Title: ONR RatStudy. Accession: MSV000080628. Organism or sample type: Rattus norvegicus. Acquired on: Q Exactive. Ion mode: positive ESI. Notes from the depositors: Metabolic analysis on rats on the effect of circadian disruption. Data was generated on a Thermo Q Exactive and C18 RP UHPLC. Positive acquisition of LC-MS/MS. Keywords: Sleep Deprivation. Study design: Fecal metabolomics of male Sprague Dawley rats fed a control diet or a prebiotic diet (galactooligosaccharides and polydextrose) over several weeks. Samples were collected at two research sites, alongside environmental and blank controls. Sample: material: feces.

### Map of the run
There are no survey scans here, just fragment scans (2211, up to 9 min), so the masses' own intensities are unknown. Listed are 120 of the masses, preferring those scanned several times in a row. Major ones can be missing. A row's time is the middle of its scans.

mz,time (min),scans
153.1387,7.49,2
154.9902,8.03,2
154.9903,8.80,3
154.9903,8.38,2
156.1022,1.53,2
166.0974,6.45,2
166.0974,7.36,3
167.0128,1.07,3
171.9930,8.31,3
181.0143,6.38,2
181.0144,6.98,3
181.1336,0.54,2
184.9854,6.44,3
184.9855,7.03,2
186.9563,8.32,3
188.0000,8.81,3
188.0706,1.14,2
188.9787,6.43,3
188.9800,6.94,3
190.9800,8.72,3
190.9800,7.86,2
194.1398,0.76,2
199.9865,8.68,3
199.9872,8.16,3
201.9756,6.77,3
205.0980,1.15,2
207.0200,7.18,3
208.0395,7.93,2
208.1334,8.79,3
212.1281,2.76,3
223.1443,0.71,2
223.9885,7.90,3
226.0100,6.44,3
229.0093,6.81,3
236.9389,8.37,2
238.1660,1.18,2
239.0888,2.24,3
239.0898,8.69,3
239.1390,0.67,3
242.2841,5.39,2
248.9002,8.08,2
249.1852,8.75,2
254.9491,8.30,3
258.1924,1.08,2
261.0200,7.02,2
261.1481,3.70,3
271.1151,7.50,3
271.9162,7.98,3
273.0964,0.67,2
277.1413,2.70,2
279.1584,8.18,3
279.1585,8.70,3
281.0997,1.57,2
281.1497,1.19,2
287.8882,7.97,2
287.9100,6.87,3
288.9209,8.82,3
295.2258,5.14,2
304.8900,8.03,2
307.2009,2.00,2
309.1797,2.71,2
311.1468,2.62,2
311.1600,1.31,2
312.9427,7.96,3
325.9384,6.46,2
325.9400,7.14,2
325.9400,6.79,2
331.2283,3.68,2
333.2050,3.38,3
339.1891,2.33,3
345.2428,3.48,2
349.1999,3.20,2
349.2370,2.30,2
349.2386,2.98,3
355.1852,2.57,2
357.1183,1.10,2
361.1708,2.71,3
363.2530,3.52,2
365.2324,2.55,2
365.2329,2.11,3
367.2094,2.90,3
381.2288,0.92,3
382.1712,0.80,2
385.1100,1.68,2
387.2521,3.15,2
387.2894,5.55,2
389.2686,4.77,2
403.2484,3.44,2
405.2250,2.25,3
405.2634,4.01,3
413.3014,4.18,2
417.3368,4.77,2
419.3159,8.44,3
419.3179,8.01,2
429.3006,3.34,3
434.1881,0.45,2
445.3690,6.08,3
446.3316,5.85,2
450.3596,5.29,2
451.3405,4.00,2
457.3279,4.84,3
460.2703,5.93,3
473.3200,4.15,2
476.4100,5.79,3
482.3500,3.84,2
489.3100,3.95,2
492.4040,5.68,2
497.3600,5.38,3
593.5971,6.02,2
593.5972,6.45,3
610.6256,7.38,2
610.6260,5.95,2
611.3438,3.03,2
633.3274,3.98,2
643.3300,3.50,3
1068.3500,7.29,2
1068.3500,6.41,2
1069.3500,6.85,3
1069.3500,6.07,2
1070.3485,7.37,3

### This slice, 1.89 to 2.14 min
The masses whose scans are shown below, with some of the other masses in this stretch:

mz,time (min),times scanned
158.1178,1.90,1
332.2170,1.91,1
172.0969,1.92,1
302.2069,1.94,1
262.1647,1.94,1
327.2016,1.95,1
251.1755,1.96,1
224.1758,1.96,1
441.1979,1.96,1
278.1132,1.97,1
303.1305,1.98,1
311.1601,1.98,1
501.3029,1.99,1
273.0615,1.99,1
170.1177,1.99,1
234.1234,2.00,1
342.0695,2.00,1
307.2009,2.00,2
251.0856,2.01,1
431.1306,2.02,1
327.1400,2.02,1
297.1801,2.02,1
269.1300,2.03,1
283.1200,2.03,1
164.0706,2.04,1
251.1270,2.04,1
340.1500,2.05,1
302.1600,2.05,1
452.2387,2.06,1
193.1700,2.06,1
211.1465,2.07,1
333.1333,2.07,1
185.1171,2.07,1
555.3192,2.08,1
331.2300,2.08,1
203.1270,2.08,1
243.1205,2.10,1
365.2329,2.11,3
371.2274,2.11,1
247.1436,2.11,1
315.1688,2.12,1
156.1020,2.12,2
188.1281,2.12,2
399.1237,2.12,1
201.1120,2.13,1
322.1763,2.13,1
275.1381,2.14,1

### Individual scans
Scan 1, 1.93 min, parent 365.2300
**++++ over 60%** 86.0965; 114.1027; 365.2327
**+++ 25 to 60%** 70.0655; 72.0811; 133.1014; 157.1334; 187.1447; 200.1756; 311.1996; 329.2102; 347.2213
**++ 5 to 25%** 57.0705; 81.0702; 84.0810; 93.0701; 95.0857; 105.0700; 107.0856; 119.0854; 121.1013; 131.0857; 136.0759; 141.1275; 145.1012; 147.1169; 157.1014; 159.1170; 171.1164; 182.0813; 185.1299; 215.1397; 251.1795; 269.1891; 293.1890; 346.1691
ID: Losses from the precursor: 2 H2O to 329.2102, 3 H2O to 311.1996. Low-mass fragments fit 171.1164 C13H15+, 159.1170 C12H15+, 157.1014 C12H13+, 147.1169 C11H15+, 145.1012 C11H13+, 141.1275 C9H17O+, 136.0759 C8H10NO+, 133.1014 C10H13+, 131.0857 C10H11+, 119.0854 C9H11+, 107.0856 C8H11+, 105.0700 C8H9+, 95.0857 C7H11+, 93.0701 C7H9+, 86.0965 C5H12N+, 84.0810 C5H10N+, 81.0702 C6H9+, 72.0811 C4H10N+, 70.0655 C4H8N+, 57.0705 C4H9+.

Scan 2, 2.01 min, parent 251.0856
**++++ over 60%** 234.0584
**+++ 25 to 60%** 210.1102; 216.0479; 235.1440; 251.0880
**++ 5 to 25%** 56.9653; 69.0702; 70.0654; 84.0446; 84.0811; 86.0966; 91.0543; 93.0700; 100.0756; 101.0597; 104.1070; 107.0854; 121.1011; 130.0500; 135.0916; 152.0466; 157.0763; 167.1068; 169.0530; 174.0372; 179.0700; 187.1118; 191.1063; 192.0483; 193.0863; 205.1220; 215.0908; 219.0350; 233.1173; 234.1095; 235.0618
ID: Losses from the precursor: NH3 to 234.0584, H2O + NH3 to 216.0479. Low-mass fragments fit 157.0763 C10H9N2+, 135.0916 C8H11N2+, 130.0500 C5H8NO3+, 107.0854 C8H11+, 93.0700 C7H9+, 91.0543 C7H7+, 86.0966 C5H12N+, 84.0811 C5H10N+, 84.0446 C4H6NO+, 70.0654 C4H8N+, 69.0702 C5H9+.

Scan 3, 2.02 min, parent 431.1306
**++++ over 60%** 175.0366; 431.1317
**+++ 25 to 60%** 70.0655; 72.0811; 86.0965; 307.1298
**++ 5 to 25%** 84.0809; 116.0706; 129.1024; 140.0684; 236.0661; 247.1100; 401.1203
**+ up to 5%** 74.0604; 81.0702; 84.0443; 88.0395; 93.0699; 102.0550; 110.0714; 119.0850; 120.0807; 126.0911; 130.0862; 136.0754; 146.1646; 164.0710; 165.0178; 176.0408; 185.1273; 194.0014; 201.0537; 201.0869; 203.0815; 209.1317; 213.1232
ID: Losses from the precursor: CH2O to 401.1203. Low-mass fragments fit 129.1024 C6H13N2O+, 116.0706 C5H10NO2+, 86.0965 C5H12N+, 84.0809 C5H10N+, 72.0811 C4H10N+, 70.0655 C4H8N+. Ranked ion formulas (unconfirmed): C18H19N6O7+ 0.23.

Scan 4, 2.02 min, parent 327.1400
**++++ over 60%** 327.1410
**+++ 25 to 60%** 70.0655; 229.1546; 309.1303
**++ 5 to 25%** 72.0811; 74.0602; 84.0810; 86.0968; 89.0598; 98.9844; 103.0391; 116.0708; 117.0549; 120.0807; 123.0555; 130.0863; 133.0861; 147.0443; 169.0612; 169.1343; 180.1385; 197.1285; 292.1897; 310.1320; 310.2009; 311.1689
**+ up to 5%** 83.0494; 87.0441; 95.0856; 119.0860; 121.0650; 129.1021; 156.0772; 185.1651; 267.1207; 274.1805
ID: Losses from the precursor: H2O to 309.1303. Ranked ion formulas (unconfirmed): C11H23N2O9+ 0.54. Top candidate: [M+H]+ of C11H22N2O9. Assuming C11H23N2O9+: fragment formulas: 309.1303 C11H21N2O8+, 197.1285 C10H17N2O2+, 169.1343 C9H17N2O+, 169.0612 C7H9N2O3+, 147.0443 C9H7O2+, 133.0861 C6H13O3+, 130.0863 C6H12NO2+, 129.1021 C6H13N2O+, 123.0555 C6H7N2O+, 121.0650 C8H9O+, 120.0807 C8H10N+, 119.0860 C9H11+, 117.0549 C5H9O3+, 116.0708 C5H10NO2+, 103.0391 C4H7O3+, 95.0856 C7H11+, 89.0598 C4H9O2+, 87.0441 C4H7O2+, 86.0968 C5H12N+, 84.0810 C5H10N+, 83.0494 C5H7O+, 74.0602 C3H8NO+, 72.0811 C4H10N+, 70.0655 C4H8N+.

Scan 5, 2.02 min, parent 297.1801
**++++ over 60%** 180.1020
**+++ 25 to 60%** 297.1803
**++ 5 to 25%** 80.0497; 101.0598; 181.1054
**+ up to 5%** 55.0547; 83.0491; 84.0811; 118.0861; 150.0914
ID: Ranked ion formulas (unconfirmed): C15H25N2O4+ 0.68. Top candidate: [M+H]+ of C15H24N2O4. Assuming C15H25N2O4+: fragments: 180.1020 C10H14NO2+, 101.0598 C5H9O2+, 80.0497 C5H6N+.

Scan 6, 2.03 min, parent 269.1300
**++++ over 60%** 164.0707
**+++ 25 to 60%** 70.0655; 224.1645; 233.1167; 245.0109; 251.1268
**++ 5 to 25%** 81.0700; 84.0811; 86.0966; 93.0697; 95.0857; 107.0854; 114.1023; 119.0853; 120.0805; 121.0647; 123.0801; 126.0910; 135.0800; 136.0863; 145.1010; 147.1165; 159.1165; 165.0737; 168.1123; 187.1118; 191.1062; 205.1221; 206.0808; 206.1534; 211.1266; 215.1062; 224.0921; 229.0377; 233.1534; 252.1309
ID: Low-mass fragments fit 159.1165 C12H15+, 147.1165 C11H15+, 145.1010 C11H13+, 120.0805 C8H10N+, 119.0853 C9H11+, 107.0854 C8H11+, 95.0857 C7H11+, 93.0697 C7H9+, 86.0966 C5H12N+, 84.0811 C5H10N+, 81.0700 C6H9+, 70.0655 C4H8N+.

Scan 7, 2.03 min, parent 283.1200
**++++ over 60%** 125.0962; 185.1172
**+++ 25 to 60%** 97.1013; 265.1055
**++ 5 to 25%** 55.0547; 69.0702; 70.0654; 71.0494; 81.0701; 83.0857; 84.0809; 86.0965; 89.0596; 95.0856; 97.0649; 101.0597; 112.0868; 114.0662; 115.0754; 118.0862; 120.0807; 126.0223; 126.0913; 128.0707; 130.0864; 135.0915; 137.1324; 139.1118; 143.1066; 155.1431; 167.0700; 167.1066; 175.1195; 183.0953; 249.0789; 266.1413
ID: Low-mass fragments fit 155.1431 C10H19O+, 139.1118 C9H15O+, 137.1324 C10H17+, 135.0915 C8H11N2+, 130.0864 C6H12NO2+, 128.0707 C6H10NO2+, 125.0962 C8H13O+, 120.0807 C8H10N+, 118.0862 C5H12NO2+, 115.0754 C6H11O2+, 112.0868 C5H10N3+, 97.1013 C7H13+, 97.0649 C6H9O+, 95.0856 C7H11+, 89.0596 C4H9O2+, 86.0965 C5H12N+, 84.0809 C5H10N+, 83.0857 C6H11+, 81.0701 C6H9+, 71.0494 C4H7O+, 70.0654 C4H8N+, 69.0702 C5H9+, 55.0547 C4H7+.

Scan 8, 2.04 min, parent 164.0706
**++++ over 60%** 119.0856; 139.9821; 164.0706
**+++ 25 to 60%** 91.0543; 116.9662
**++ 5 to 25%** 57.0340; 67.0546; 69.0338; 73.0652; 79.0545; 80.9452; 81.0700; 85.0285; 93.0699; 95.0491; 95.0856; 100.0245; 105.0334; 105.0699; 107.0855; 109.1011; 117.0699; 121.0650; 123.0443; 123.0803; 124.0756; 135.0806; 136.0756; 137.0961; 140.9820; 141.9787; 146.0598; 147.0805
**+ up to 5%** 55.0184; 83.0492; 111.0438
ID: Best ion formula, uncertain: C9H10NO2+. This scan alone may not settle the call. Some main peaks are unassigned, so the spectrum may be mixed.

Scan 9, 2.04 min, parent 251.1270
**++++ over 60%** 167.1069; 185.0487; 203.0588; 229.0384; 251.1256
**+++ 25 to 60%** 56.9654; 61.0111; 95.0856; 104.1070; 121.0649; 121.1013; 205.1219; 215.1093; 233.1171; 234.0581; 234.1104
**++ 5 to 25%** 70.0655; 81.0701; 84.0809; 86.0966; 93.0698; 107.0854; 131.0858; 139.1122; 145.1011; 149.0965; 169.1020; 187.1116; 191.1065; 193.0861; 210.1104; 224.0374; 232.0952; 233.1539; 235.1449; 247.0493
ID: Losses from the precursor: H2O to 233.1171, CH2O2 to 205.1219, C2H4O2 to 191.1065, CH2O2 + H2O to 187.1116. Low-mass fragments fit 149.0965 C10H13O+, 145.1011 C11H13+, 139.1122 C9H15O+, 131.0858 C10H11+, 121.0649 C8H9O+, 107.0854 C8H11+, 104.1070 C5H14NO+, 95.0856 C7H11+, 93.0698 C7H9+, 86.0966 C5H12N+, 84.0809 C5H10N+, 81.0701 C6H9+, 70.0655 C4H8N+.

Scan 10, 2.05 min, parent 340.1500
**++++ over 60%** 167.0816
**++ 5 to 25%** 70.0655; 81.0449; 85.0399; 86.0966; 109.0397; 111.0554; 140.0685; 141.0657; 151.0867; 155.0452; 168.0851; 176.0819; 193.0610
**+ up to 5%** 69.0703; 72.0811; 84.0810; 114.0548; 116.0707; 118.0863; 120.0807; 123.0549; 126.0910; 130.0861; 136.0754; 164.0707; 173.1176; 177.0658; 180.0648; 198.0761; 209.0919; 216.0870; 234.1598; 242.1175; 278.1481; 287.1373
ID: Likely formula C15H21N3O6 ([M+H]+, ion C15H22N3O6+). Confidence 0.78.
Peak assignments: m/z 70.0655 C4H8N+ | m/z 81.0449 C4H5N2+ | m/z 84.0810 C5H10N+ | m/z 85.0399 C3H5N2O+ | m/z 86.0966 C5H12N+ | m/z 109.0397 C5H5N2O+ | m/z 111.0554 C5H7N2O+ | m/z 126.0910 C7H12NO+ | m/z 141.0657 C6H9N2O2+ | m/z 151.0867 C8H11N2O+ | m/z 155.0452 C6H7N2O3+ | m/z 167.0816 C8H11N2O2+ | m/z 176.0819 C9H10N3O+ | m/z 180.0648 C9H10NO3+ | m/z 193.0610 C9H9N2O3+

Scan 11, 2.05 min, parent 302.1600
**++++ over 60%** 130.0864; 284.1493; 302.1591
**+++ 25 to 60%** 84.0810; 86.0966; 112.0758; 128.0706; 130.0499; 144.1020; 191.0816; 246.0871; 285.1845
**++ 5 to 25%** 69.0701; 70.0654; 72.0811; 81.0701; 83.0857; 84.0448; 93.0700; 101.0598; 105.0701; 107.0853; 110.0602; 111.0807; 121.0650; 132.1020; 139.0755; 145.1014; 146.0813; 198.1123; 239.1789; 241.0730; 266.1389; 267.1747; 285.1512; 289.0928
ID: Likely formula C14H23NO6 ([M+H]+, ion C14H24NO6+). Confidence 0.92.
Peak assignments: m/z 69.0701 C5H9+ | m/z 70.0654 C4H8N+ | m/z 72.0811 C4H10N+ | m/z 81.0701 C6H9+ | m/z 83.0857 C6H11+ | m/z 84.0448 C4H6NO+ | m/z 84.0810 C5H10N+ | m/z 86.0966 C5H12N+ | m/z 93.0700 C7H9+ | m/z 101.0598 C5H9O2+ | m/z 105.0701 C8H9+ | m/z 107.0853 C8H11+ | m/z 110.0602 C6H8NO+ | m/z 111.0807 C7H11O+ | m/z 112.0758 C6H10NO+ | m/z 121.0650 C8H9O+ | m/z 128.0706 C6H10NO2+ | m/z 130.0499 C5H8NO3+ | m/z 130.0864 C6H12NO2+ | m/z 132.1020 C6H14NO2+ | m/z 139.0755 C8H11O2+ | m/z 144.1020 C7H14NO2+ | m/z 145.1014 C11H13+ | m/z 146.0813 C6H12NO3+ | m/z 198.1123 C10H16NO3+ | m/z 266.1389 C14H20NO4+ loss of 2 H2O | m/z 284.1493 C14H22NO5+ loss of H2O | m/z 302.1591 C14H24NO6+ (precursor)

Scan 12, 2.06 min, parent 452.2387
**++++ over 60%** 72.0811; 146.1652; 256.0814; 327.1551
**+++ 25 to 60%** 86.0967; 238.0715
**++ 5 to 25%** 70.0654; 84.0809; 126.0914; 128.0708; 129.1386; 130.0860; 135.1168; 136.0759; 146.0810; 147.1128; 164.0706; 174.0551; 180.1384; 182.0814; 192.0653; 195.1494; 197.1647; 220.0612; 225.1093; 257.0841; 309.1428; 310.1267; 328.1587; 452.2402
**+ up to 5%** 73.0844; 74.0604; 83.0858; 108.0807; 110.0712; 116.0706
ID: Low-mass fragments fit 147.1128 C6H15N2O2+, 146.1652 C7H20N3+, 146.0810 C6H12NO3+, 136.0759 C8H10NO+, 135.1168 C10H15+, 129.1386 C7H17N2+, 128.0708 C6H10NO2+, 86.0967 C5H12N+, 84.0809 C5H10N+, 72.0811 C4H10N+, 70.0654 C4H8N+. Ranked ion formulas (unconfirmed): C22H34N3O7+ 0.33.

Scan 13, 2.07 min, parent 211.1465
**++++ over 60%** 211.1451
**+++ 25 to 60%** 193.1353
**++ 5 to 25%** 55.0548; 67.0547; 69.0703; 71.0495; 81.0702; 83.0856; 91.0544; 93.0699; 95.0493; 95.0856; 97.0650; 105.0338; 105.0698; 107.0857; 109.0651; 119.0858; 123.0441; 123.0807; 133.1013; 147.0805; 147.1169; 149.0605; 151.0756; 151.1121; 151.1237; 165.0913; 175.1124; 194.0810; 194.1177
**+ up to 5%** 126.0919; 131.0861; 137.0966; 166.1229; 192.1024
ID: Losses from the precursor: H2O to 193.1353. Low-mass fragments fit 151.1237 C9H15N2+, 147.1169 C11H15+, 137.0966 C9H13O+, 133.1013 C10H13+, 131.0861 C10H11+, 126.0919 C7H12NO+, 119.0858 C9H11+, 107.0857 C8H11+, 105.0698 C8H9+, 95.0856 C7H11+, 93.0699 C7H9+, 91.0544 C7H7+, 83.0856 C6H11+, 81.0702 C6H9+, 69.0703 C5H9+, 67.0547 C5H7+, 55.0548 C4H7+.

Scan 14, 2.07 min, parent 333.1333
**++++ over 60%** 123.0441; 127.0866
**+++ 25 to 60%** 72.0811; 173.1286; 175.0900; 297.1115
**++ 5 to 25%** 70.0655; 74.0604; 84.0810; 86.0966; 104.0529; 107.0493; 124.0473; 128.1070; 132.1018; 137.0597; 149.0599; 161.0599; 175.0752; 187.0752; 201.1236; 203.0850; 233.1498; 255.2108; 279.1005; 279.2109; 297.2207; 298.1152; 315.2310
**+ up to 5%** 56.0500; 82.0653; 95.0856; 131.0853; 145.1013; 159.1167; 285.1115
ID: Losses from the precursor: 2 H2O to 297.1115. Low-mass fragments fit 128.1070 C7H14NO+, 123.0441 C7H7O2+, 107.0493 C7H7O+, 86.0966 C5H12N+, 84.0810 C5H10N+, 74.0604 C3H8NO+, 72.0811 C4H10N+, 70.0655 C4H8N+. Ranked ion formulas (unconfirmed): C10H27N2O6P2+ 0.08.

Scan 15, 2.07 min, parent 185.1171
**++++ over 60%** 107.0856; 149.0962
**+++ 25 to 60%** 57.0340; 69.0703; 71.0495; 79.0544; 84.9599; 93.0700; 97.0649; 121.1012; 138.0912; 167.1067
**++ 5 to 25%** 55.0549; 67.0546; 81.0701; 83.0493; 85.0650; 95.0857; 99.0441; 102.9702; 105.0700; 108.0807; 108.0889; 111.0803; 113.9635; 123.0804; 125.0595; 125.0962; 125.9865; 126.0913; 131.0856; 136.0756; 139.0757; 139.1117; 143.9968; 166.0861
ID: Composition C10H17O3+; not identified further. Confidence 1.00.
Peak assignments: m/z 55.0549 C4H7+ | m/z 57.0340 C3H5O+ | m/z 67.0546 C5H7+ | m/z 69.0703 C5H9+ | m/z 71.0495 C4H7O+ | m/z 79.0544 C6H7+ | m/z 81.0701 C6H9+ | m/z 83.0493 C5H7O+ | m/z 85.0650 C5H9O+ | m/z 93.0700 C7H9+ loss of C3H8O3 | m/z 95.0857 C7H11+ loss of C3H6O3 | m/z 97.0649 C6H9O+ loss of C4H8O2 | m/z 99.0441 C5H7O2+ loss of C5H10O | m/z 105.0700 C8H9+ | m/z 107.0856 C8H11+ loss of C2H6O3 | m/z 111.0803 C7H11O+ loss of C3H6O2 | m/z 123.0804 C8H11O+ loss of C2H6O2 | m/z 125.0595 C7H9O2+ loss of C3H8O | m/z 125.0962 C8H13O+ loss of C2H4O2 | m/z 131.0856 C10H11+ loss of 3 H2O | m/z 139.0757 C8H11O2+ loss of C2H6O | m/z 139.1117 C9H15O+ loss of CH2O2 | m/z 149.0962 C10H13O+ loss of 2 H2O | m/z 167.1067 C10H15O2+ loss of H2O

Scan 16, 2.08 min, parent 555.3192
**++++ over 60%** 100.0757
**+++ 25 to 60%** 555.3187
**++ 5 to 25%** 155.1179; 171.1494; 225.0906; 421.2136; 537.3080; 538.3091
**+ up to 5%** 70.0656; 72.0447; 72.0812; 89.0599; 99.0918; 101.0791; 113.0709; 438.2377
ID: Best ion formula, uncertain: C30H43N4O6+. This scan alone may not settle the call. Confidence 0.58.
Peak assignments: m/z 100.0757 C5H10NO+ | m/z 155.1179 C8H15N2O+ | m/z 171.1494 C9H19N2O+ | m/z 225.0906 C15H13O2+ | m/z 421.2136 C25H29N2O4+ | m/z 537.3080 C30H41N4O5+ loss of H2O | m/z 555.3187 C30H43N4O6+ (precursor)

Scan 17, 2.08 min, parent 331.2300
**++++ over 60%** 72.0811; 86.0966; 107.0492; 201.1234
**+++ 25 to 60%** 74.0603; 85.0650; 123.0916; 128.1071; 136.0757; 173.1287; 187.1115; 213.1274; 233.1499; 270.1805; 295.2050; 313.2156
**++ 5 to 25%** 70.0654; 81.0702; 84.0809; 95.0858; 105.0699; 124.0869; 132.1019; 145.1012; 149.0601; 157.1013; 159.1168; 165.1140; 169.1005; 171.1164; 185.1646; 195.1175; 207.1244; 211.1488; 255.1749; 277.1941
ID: Low-mass fragments fit 128.1071 C7H14NO+, 124.0869 C6H10N3+, 123.0916 C7H11N2+, 107.0492 C7H7O+, 105.0699 C8H9+, 95.0858 C7H11+, 86.0966 C5H12N+, 85.0650 C5H9O+, 84.0809 C5H10N+, 81.0702 C6H9+, 74.0603 C3H8NO+, 72.0811 C4H10N+, 70.0654 C4H8N+.

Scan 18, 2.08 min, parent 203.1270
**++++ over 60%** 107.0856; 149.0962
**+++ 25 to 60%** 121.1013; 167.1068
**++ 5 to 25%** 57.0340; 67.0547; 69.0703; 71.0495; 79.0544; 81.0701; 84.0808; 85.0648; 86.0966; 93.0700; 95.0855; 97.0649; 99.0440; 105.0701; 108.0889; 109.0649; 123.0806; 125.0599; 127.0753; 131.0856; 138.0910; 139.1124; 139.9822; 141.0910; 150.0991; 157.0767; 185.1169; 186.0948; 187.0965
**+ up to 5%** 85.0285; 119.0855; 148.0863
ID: Losses from the precursor: 2 H2O to 167.1068, 3 H2O to 149.0962. Low-mass fragments fit 139.1124 C9H15O+, 97.0649 C6H9O+, 95.0855 C7H11+, 86.0966 C5H12N+, 84.0808 C5H10N+, 81.0701 C6H9+, 71.0495 C4H7O+, 69.0703 C5H9+, 67.0547 C5H7+, 57.0340 C3H5O+.

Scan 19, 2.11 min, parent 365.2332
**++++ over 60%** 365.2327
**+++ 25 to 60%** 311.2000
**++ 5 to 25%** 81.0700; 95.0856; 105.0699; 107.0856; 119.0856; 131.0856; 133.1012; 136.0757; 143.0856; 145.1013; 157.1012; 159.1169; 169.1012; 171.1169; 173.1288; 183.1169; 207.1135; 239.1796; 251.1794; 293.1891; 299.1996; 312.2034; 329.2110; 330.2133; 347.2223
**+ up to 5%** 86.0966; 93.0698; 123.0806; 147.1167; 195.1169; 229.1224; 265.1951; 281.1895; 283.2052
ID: Likely formula C21H32O5 ([M+H]+, ion C21H33O5+). Confidence 0.83.
Ranked candidates for C21H32O5 [M+H]+: 3a,11b,21-Trihydroxy-20-oxo-5b-pregnan-18-al, CC12CCC(O)CC1CCC1C2C(O)CC2(C=O)C(C(=O)CO)CCC12 (27%) | Tetrahydrocortisone, CC12CCC(O)CC1CCC1C2C(=O)CC2(C)C1CCC2(O)C(=O)CO (16%) | Tetrahydroaldosterone, CC12CCC(O)CC1CCC1C2C2CC3(C(O)O2)C(C(=O)CO)CCC13 (5%) | none of these (52%)
Peak assignments: m/z 81.0700 C6H9+ | m/z 93.0698 C7H9+ | m/z 95.0856 C7H11+ | m/z 105.0699 C8H9+ | m/z 107.0856 C8H11+ | m/z 119.0856 C9H11+ | m/z 123.0806 C8H11O+ | m/z 131.0856 C10H11+ | m/z 133.1012 C10H13+ | m/z 143.0856 C11H11+ | m/z 145.1013 C11H13+ | m/z 147.1167 C11H15+ | m/z 157.1012 C12H13+ | m/z 159.1169 C12H15+ | m/z 169.1012 C13H13+ | m/z 171.1169 C13H15+ | m/z 183.1169 C14H15+ | m/z 195.1169 C15H15+ | m/z 239.1796 C18H23+ | m/z 251.1794 C19H23+ | m/z 265.1951 C20H25+ | m/z 281.1895 C20H25O+ | m/z 283.2052 C20H27O+ | m/z 293.1891 C21H25O+ | m/z 299.1996 C20H27O2+ | m/z 311.2000 C21H27O2+ loss of 3 H2O | m/z 329.2110 C21H29O3+ loss of 2 H2O | m/z 347.2223 C21H31O4+ loss of H2O | m/z 365.2327 C21H33O5+ (precursor)

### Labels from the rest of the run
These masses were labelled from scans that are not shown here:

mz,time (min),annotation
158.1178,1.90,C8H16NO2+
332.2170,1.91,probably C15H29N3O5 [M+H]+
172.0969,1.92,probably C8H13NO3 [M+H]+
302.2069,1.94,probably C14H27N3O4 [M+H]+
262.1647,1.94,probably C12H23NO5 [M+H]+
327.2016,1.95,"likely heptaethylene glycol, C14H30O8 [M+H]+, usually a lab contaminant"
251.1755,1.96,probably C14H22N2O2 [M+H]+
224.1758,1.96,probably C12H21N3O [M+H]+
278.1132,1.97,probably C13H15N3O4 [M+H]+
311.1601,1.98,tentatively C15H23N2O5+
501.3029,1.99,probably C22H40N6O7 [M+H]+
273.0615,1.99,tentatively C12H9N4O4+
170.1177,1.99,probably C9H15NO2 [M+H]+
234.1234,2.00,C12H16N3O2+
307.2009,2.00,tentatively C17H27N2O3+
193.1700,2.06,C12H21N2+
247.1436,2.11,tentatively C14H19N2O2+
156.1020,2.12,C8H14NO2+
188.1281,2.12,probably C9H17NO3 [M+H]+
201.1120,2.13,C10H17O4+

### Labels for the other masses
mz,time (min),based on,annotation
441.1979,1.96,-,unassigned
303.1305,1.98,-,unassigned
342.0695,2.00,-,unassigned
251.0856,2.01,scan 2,unassigned
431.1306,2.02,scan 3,unassigned
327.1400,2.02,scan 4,unassigned
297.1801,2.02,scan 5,unassigned
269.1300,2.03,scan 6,unassigned
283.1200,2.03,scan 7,unassigned
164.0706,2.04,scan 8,tentatively C9H10NO2+ (the spectrum may be mixed)
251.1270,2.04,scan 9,unassigned
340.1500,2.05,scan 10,probably C15H21N3O6 [M+H]+
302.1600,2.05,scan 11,probably C14H23NO6 [M+H]+
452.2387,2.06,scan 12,unassigned
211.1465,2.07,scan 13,unassigned
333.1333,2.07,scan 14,unassigned
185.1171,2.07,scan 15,C10H17O3+
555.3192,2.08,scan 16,tentatively C30H43N4O6+
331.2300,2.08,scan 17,unassigned
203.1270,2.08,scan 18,unassigned
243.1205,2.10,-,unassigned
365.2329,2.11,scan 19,probably C21H32O5 [M+H]+
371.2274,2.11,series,"likely an ethoxylated polymer, one of a series with steps of C2H4O"
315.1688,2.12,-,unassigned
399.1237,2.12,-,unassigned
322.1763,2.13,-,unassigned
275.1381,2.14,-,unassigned